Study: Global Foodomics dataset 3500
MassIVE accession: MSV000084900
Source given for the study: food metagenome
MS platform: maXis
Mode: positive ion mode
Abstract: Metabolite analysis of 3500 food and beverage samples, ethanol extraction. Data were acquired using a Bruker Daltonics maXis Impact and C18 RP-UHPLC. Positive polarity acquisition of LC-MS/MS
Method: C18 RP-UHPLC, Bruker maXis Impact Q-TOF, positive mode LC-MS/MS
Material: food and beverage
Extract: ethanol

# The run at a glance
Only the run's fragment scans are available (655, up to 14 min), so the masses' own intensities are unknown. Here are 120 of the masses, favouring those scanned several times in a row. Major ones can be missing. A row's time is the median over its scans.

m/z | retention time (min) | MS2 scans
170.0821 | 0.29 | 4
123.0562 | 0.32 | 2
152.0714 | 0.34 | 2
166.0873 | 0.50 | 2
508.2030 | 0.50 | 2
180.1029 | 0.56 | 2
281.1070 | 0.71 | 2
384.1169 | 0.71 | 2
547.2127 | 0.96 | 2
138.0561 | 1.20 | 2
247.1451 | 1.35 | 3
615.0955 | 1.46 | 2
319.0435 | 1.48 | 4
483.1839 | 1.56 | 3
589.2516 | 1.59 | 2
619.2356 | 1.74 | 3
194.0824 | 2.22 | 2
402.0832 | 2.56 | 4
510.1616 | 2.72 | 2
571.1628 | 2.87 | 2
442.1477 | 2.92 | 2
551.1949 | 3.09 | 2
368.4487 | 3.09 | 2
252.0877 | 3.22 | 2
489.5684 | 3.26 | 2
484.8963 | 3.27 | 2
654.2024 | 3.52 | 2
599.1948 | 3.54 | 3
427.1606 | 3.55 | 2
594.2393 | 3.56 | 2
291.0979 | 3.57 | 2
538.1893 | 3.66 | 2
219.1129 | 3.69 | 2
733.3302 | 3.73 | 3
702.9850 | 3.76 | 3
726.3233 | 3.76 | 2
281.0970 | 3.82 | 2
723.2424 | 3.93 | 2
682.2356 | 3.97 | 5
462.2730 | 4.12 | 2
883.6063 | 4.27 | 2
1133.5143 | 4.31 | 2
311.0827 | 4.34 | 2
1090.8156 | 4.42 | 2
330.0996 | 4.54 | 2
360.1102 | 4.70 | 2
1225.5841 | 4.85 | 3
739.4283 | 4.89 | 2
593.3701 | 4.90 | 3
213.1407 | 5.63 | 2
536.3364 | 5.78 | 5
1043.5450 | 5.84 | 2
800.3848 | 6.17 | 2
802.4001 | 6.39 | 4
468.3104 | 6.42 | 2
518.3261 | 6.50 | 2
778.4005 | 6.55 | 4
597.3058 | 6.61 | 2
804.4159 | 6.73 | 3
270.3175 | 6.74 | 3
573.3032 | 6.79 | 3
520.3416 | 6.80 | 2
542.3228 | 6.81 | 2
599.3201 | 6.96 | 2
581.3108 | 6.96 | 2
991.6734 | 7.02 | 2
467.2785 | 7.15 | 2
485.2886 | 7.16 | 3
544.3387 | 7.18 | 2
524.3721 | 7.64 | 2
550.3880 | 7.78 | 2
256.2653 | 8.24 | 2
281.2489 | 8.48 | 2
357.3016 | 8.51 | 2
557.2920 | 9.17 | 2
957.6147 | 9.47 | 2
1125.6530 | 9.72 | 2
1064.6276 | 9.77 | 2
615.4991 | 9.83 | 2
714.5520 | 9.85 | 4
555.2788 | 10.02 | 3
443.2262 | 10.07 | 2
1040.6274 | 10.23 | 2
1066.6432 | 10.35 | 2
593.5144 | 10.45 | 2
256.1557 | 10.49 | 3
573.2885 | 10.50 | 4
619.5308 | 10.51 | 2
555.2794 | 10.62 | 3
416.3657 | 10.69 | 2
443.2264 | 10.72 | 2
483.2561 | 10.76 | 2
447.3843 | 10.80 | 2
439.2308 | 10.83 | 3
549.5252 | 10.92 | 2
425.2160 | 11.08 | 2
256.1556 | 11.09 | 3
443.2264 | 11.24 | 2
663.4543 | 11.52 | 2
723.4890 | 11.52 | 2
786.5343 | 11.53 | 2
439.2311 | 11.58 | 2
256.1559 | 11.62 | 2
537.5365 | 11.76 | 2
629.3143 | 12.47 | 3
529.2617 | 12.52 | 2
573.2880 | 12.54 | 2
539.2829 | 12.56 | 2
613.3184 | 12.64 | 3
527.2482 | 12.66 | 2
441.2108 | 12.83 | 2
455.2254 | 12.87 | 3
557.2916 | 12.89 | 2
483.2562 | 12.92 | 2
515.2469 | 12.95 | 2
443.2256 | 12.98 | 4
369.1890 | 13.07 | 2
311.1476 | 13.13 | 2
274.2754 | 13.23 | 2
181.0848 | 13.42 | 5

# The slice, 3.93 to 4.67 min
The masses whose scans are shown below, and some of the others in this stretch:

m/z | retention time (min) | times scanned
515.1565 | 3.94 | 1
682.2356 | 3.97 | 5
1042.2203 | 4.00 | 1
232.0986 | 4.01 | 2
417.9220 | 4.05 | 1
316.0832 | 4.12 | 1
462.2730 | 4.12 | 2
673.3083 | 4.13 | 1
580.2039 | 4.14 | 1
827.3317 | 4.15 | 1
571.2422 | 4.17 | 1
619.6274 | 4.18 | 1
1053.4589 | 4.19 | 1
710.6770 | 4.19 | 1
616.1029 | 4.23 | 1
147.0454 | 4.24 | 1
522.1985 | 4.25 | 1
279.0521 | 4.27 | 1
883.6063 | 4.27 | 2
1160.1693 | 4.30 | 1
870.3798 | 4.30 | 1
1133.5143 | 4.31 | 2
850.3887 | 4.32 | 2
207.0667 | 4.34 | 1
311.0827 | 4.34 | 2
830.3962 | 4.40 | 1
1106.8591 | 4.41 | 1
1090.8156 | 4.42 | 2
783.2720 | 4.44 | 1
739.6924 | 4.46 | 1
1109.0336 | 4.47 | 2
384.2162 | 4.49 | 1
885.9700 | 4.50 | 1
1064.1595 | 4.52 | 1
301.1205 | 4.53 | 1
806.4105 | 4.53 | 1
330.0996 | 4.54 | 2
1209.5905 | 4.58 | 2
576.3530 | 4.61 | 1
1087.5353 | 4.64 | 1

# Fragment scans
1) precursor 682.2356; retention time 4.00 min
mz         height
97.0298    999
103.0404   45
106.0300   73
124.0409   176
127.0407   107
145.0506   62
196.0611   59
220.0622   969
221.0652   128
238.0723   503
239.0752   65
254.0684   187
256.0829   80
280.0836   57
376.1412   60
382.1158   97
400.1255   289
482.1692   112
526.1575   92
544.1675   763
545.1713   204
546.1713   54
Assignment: C31H40NO16+; most likely C31H39NO16 as [M+H]+. No structure assigned. (p = 0.82).
Peak formulas, by exact mass: 544.1675 C23H30NO14+; 482.1692 C22H28NO11+; 400.1255 C17H22NO10+; 382.1158 C17H20NO9+; 376.1412 C19H22NO7+; 280.0836 C13H14NO6+; 256.0829 C11H14NO6+; 254.0684 C11H12NO6+; 238.0723 C11H12NO5+; 220.0622 C11H10NO4+; 196.0611 C9H10NO4+; 145.0506 C6H9O4+; 127.0407 C6H7O3+; 124.0409 C6H6NO2+; 106.0300 C6H4NO+; 103.0404 C4H7O3+; 97.0298 C5H5O2+

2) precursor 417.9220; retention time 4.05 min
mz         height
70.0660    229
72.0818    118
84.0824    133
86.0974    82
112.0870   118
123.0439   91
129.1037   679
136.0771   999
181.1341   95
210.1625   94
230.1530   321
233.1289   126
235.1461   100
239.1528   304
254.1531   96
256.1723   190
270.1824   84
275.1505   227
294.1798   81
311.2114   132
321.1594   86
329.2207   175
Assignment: Small ions: 129.1037 C6H13N2O+, 86.0974 C5H12N+, 84.0824 C5H10N+, 72.0818 C4H10N+, 70.0660 C4H8N+. Often a marker: 70.0660 (proline immonium); isomers are possible.

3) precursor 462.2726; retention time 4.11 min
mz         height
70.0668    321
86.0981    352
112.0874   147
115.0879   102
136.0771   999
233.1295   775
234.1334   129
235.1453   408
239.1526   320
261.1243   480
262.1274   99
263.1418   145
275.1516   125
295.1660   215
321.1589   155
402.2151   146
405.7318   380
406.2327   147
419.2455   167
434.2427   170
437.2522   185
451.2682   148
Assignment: Precursor loses C2H4 to 434.2427. Small ions: 115.0879 C5H11N2O+, 112.0874 C5H10N3+, 86.0981 C5H12N+. Often a marker: 86.0981 (leucine or isoleucine immonium); isomers are possible.

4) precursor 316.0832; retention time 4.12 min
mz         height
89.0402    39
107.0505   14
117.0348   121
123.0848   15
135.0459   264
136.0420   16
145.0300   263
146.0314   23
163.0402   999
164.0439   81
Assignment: The ion is C16H14NO6+. (p = 1.00). Likely class: Cinnamic acids and derivatives.
Peak formulas, by exact mass: 163.0402 C9H7O3+; 145.0300 C9H5O2+; 135.0459 C8H7O2+; 117.0348 C8H5O+

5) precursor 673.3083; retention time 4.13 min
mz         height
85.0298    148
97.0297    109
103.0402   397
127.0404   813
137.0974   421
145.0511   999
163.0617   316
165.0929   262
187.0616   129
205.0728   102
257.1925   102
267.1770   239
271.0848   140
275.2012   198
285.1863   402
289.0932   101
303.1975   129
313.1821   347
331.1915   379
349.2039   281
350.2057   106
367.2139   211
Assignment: C32H49O15+; most likely C32H48O15 as [M+H]+. No structure assigned. (p = 0.81).
Peak formulas, by exact mass: 367.2139 C20H31O6+; 349.2039 C20H29O5+; 331.1915 C20H27O4+; 313.1821 C20H25O3+; 303.1975 C19H27O3+; 289.0932 C12H17O8+; 285.1863 C19H25O2+; 275.2012 C18H27O2+; 271.0848 C12H15O7+; 267.1770 C19H23O+; 257.1925 C18H25O+; 205.0728 C8H13O6+; 187.0616 C8H11O5+; 165.0929 C10H13O2+; 163.0617 C6H11O5+; 145.0511 C6H9O4+; 137.0974 C9H13O+; 127.0404 C6H7O3+; 103.0402 C4H7O3+; 97.0297 C5H5O2+; 85.0298 C4H5O2+

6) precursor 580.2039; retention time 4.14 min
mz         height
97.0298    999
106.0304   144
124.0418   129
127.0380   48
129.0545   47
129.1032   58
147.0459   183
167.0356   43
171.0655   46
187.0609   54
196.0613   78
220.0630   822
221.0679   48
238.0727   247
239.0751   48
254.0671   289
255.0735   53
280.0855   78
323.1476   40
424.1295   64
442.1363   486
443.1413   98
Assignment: C27H34NO13+; most likely C27H33NO13 as [M+H]+. No structure assigned. (p = 0.85).
Peak formulas, by exact mass: 442.1363 C19H24NO11+; 424.1295 C19H22NO10+; 280.0855 C13H14NO6+; 255.0735 C8H15O9+; 254.0671 C11H12NO6+; 238.0727 C11H12NO5+; 220.0630 C11H10NO4+; 196.0613 C9H10NO4+; 187.0609 C8H11O5+; 171.0655 C8H11O4+; 167.0356 C8H7O4+; 147.0459 C9H7O2+; 106.0304 C6H4NO+; 97.0298 C5H5O2+

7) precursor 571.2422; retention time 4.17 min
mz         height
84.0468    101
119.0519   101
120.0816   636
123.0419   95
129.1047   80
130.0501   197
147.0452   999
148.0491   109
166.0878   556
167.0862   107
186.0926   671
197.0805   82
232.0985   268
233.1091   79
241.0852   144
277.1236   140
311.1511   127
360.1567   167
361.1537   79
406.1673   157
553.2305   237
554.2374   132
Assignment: Ion formula probably C28H35N4O9+. (p = 0.61).
Peak formulas, by exact mass: 553.2305 C28H33N4O8+; 406.1673 C24H24NO5+; 360.1567 C18H22N3O5+; 277.1236 C19H17O2+; 241.0852 C10H13N2O5+; 233.1091 C16H13N2+; 232.0985 C13H14NO3+; 186.0926 C12H12NO+; 167.0862 C13H11+; 166.0878 C9H12NO2+; 147.0452 C9H7O2+; 130.0501 C5H8NO3+; 123.0419 C2H7N2O4+; 120.0816 C8H10N+

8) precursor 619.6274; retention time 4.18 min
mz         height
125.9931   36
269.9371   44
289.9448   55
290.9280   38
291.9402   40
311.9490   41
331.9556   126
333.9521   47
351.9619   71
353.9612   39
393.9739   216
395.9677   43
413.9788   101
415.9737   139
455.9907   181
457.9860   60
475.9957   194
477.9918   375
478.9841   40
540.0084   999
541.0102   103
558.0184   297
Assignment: Reads as inorganic or metal-containing ion. (p = 0.80)

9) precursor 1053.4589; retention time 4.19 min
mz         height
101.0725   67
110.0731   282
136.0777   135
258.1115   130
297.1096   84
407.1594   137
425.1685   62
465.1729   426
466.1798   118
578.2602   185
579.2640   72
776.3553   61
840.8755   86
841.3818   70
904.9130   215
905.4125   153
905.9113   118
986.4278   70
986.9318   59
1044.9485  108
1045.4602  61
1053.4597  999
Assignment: Small ions: 136.0777 C8H10NO+, 101.0725 C4H9N2O+. Often a marker: 136.0777 (tyrosine immonium); isomers are possible.

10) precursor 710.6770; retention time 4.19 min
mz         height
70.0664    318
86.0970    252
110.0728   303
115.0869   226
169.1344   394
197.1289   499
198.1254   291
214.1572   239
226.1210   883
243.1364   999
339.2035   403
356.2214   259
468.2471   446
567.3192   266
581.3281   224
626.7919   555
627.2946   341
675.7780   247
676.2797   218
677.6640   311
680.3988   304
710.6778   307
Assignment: Small ions: 115.0869 C5H11N2O+, 86.0970 C5H12N+, 70.0664 C4H8N+. Often a marker: 86.0970 (leucine or isoleucine immonium), 70.0664 (proline immonium); isomers are possible.

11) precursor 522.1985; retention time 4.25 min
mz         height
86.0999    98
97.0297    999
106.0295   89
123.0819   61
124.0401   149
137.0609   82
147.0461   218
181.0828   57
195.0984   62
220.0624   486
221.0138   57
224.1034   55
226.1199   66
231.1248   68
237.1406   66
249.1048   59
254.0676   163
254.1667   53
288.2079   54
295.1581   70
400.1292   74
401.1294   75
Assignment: Ion formula probably C25H32NO11+. (p = 0.80).
Peak formulas, by exact mass: 400.1292 C17H22NO10+; 295.1581 C16H23O5+; 254.0676 C11H12NO6+; 231.1248 C11H19O5+; 220.0624 C11H10NO4+; 147.0461 C9H7O2+; 137.0609 C8H9O2+; 97.0297 C5H5O2+

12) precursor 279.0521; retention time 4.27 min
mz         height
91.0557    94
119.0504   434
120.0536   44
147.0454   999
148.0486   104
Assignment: C13H11O7+; most likely C13H10O7 as [M+H]+. No structure assigned. (p = 0.71). Likely class: Cinnamic acids and derivatives.
Ranked candidates: Coutaric acid, O=C(C=Cc1ccc(O)cc1)OC(C(=O)O)C(O)C(=O)O as [M+H-H2O]+ 17%; O=C(O)C=C(OC(=O)C=Cc1ccc(O)cc1)C(=O)O as [M+H]+ (in silico) 3%; something else 80%
Peak formulas, by exact mass: 147.0454 C9H7O2+; 119.0504 C8H7O+; 91.0557 C7H7+

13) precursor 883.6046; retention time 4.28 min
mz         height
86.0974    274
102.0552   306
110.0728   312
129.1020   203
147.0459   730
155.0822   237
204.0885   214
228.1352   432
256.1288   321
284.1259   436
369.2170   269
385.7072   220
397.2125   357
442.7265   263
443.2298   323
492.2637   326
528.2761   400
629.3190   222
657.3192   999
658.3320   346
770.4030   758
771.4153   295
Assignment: Small ions: 102.0552 C4H8NO2+, 86.0974 C5H12N+. Often a marker: 86.0974 (leucine or isoleucine immonium); isomers are possible.

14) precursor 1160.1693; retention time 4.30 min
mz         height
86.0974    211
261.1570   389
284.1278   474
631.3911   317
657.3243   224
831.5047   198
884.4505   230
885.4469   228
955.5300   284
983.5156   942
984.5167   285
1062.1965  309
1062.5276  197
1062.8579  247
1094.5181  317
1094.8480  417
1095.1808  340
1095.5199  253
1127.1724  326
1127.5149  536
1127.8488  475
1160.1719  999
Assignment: Precursor loses H3PO4 to 1062.1965. Small ions: 86.0974 C5H12N+. Often a marker: 86.0974 (leucine or isoleucine immonium); isomers are possible.

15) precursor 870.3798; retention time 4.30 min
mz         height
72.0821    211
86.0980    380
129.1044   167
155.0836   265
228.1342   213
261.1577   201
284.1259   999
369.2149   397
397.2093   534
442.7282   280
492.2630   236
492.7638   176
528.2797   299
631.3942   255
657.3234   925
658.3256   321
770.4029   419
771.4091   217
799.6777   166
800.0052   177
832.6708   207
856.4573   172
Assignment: Small ions: 129.1044 C6H13N2O+, 86.0980 C5H12N+, 72.0821 C4H10N+. Often a marker: 86.0980 (leucine or isoleucine immonium); isomers are possible.

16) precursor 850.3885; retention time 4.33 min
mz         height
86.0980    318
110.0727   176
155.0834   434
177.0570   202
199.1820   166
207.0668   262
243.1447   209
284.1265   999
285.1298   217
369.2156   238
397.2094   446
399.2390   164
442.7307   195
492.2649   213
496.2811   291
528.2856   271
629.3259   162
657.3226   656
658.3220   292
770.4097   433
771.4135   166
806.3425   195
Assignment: Ion formula probably C50H52N5O8+. This ion alone may not settle the call. (p = 0.68).
Peak formulas, by exact mass: 806.3425 C48H46N4O8+•; 528.2856 C27H38N5O6+; 399.2390 C21H35O7+; 397.2094 C18H29N4O6+; 369.2156 C17H29N4O5+; 284.1265 C12H18N3O5+; 199.1820 C11H23N2O+; 177.0570 C10H9O3+; 155.0834 C7H11N2O2+; 110.0727 C5H8N3+; 86.0980 C5H12N+

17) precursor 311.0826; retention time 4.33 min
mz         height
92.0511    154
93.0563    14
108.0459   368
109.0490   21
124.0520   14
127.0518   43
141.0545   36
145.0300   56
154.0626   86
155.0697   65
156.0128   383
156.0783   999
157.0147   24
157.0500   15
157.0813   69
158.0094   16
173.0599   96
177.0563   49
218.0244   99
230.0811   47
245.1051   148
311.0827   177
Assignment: [M+H]+ of C12H14N4O4S, probably Sulfadimethoxine, COc1cc(NS(=O)(=O)c2ccc(N)cc2)nc(OC)n1. (p = 0.79). Likely class: Benzene and substituted derivatives.
Ranked candidates for C12H14N4O4S [M+H]+: Sulfadimethoxine, COc1cc(NS(=O)(=O)c2ccc(N)cc2)nc(OC)n1 79%; sulphamoprine, COc1cc(OC)nc(NS(=O)(=O)c2ccc(N)cc2)n1 9%; Sulfadoxine, COc1ncnc(NS(=O)(=O)c2ccc(N)cc2)c1OC 5%; something else 7%
Peak formulas, by exact mass: 311.0827 C12H15N4O4S+ (precursor); 245.1051 C12H13N4O2+; 218.0244 C6H8N3O4S+; 177.0563 C10H9O3+; 156.0783 C6H10N3O2+; 156.0128 C6H6NO2S+; 154.0626 C6H8N3O2+; 145.0300 C9H5O2+; 127.0518 C5H7N2O2+; 108.0459 C6H6NO+; 92.0511 C6H6N+

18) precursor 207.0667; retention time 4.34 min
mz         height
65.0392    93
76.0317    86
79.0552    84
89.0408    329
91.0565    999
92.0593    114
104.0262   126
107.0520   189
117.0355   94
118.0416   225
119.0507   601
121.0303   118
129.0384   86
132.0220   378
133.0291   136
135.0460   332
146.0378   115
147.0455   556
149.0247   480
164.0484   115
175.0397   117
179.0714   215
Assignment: The ion is C11H11O4+. (p = 1.00). Likely class: Cinnamic acids and derivatives.
Peak formulas, by exact mass: 179.0714 C10H11O3+; 175.0397 C10H7O3+; 164.0484 C9H8O3+•; 149.0247 C8H5O3+; 147.0455 C9H7O2+; 146.0378 C9H6O2+•; 135.0460 C8H7O2+; 133.0291 C8H5O2+; 121.0303 C7H5O2+; 119.0507 C8H7O+; 118.0416 C8H6O+•; 117.0355 C8H5O+; 104.0262 C7H4O+•; 79.0552 C6H7+; 65.0392 C5H5+

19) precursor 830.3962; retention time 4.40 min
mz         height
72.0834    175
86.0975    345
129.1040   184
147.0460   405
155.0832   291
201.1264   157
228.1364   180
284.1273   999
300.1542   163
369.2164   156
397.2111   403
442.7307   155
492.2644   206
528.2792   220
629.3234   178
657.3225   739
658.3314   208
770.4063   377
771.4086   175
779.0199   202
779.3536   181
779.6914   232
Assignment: Small ions: 129.1040 C6H13N2O+, 86.0975 C5H12N+. Often a marker: 86.0975 (leucine or isoleucine immonium); isomers are possible.

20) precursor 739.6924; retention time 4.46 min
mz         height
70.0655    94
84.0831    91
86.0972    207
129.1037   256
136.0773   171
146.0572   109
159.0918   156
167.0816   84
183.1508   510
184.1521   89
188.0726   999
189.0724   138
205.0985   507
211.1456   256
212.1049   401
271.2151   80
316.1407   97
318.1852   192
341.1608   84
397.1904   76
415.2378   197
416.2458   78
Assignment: Small ions: 136.0773 C8H10NO+, 129.1037 C6H13N2O+, 86.0972 C5H12N+, 70.0655 C4H8N+. Often a marker: 136.0773 (tyrosine immonium), 86.0972 (leucine or isoleucine immonium); isomers are possible.

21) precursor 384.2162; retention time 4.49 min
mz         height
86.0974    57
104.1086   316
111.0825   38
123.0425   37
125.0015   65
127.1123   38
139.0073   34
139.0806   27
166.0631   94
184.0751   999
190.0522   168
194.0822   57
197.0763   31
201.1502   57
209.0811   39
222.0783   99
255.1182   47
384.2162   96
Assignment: A weak lead: LPC 8:0, C16H34NO7P, [M+H]+. (p = 0.59).
Peak formulas, by exact mass: 384.2162 C16H35NO7P+ (precursor); 255.1182 C13H20O3P+; 201.1502 C11H21O3+; 194.0822 C10H12NO3+; 184.0751 C5H15NO4P+; 166.0631 C5H13NO3P+; 125.0015 C2H6O4P+; 104.1086 C5H14NO+; 86.0974 C5H12N+

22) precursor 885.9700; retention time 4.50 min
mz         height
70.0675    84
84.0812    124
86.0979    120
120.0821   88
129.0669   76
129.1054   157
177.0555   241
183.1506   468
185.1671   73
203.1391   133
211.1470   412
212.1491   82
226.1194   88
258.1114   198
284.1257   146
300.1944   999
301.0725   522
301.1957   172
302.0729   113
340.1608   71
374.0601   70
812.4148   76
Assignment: Small ions: 129.0669 C5H9N2O2+, 120.0821 C8H10N+, 86.0979 C5H12N+, 84.0812 C5H10N+.

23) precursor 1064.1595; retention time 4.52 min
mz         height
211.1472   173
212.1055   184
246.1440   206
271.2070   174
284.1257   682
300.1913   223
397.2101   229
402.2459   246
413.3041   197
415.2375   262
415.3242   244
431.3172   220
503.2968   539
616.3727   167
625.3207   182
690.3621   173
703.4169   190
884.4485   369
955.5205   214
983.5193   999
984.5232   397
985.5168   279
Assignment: Not annotated.

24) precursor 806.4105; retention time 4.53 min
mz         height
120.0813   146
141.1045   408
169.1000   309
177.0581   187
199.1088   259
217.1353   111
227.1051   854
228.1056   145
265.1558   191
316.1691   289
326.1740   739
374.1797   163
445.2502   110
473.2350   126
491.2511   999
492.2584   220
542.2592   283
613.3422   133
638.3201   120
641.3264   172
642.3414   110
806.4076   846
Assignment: Small ions: 141.1045 C7H13N2O+, 120.0813 C8H10N+.

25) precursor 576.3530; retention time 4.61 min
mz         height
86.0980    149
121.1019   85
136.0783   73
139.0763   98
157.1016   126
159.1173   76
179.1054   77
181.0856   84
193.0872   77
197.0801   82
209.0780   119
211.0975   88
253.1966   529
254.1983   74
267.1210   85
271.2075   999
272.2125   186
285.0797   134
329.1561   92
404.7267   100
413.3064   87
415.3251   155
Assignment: Small ions: 121.1019 C9H13+, 86.0980 C5H12N+.

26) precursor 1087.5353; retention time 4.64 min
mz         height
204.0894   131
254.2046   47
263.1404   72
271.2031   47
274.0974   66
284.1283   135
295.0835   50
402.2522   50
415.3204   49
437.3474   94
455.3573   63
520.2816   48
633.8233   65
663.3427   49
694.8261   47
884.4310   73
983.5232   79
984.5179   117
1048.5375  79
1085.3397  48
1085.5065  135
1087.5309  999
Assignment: Ion formula probably C51H84NaO23+. This ion alone may not settle the call.

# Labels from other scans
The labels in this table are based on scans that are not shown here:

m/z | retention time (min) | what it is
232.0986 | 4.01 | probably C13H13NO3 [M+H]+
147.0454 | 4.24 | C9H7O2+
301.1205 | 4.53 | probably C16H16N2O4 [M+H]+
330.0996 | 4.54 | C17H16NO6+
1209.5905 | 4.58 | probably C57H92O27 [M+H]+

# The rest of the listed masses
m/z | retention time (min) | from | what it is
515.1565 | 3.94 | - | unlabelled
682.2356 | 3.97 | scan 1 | probably C31H39NO16 [M+H]+
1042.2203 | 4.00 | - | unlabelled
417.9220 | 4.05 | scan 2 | unlabelled
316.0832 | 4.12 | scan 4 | C16H14NO6+
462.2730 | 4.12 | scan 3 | unlabelled
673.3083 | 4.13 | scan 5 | probably C32H48O15 [M+H]+
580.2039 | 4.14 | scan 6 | probably C27H33NO13 [M+H]+
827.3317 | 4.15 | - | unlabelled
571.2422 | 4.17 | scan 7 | tentatively C28H35N4O9+
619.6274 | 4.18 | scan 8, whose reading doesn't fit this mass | unlabelled
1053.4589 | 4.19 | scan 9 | unlabelled
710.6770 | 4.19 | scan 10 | unlabelled
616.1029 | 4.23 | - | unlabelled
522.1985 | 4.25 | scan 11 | tentatively C25H32NO11+
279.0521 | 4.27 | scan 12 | probably C13H10O7 [M+H]+
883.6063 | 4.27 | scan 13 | unlabelled
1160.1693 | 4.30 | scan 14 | unlabelled
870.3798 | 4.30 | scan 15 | unlabelled
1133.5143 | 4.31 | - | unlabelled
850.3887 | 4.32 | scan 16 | tentatively C50H52N5O8+
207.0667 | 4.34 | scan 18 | C11H11O4+
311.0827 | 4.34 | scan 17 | likely Sulfadimethoxine, C12H14N4O4S [M+H]+, often an added standard
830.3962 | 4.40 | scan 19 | unlabelled
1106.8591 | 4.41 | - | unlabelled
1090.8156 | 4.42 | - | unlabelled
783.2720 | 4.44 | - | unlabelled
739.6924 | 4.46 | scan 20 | unlabelled
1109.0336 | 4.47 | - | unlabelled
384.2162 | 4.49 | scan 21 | tentatively LPC 8:0, C16H34NO7P [M+H]+
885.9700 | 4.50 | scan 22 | unlabelled
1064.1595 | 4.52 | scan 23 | unlabelled
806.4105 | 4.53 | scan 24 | unlabelled
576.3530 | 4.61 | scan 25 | unlabelled
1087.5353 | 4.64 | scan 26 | tentatively C51H84NaO23+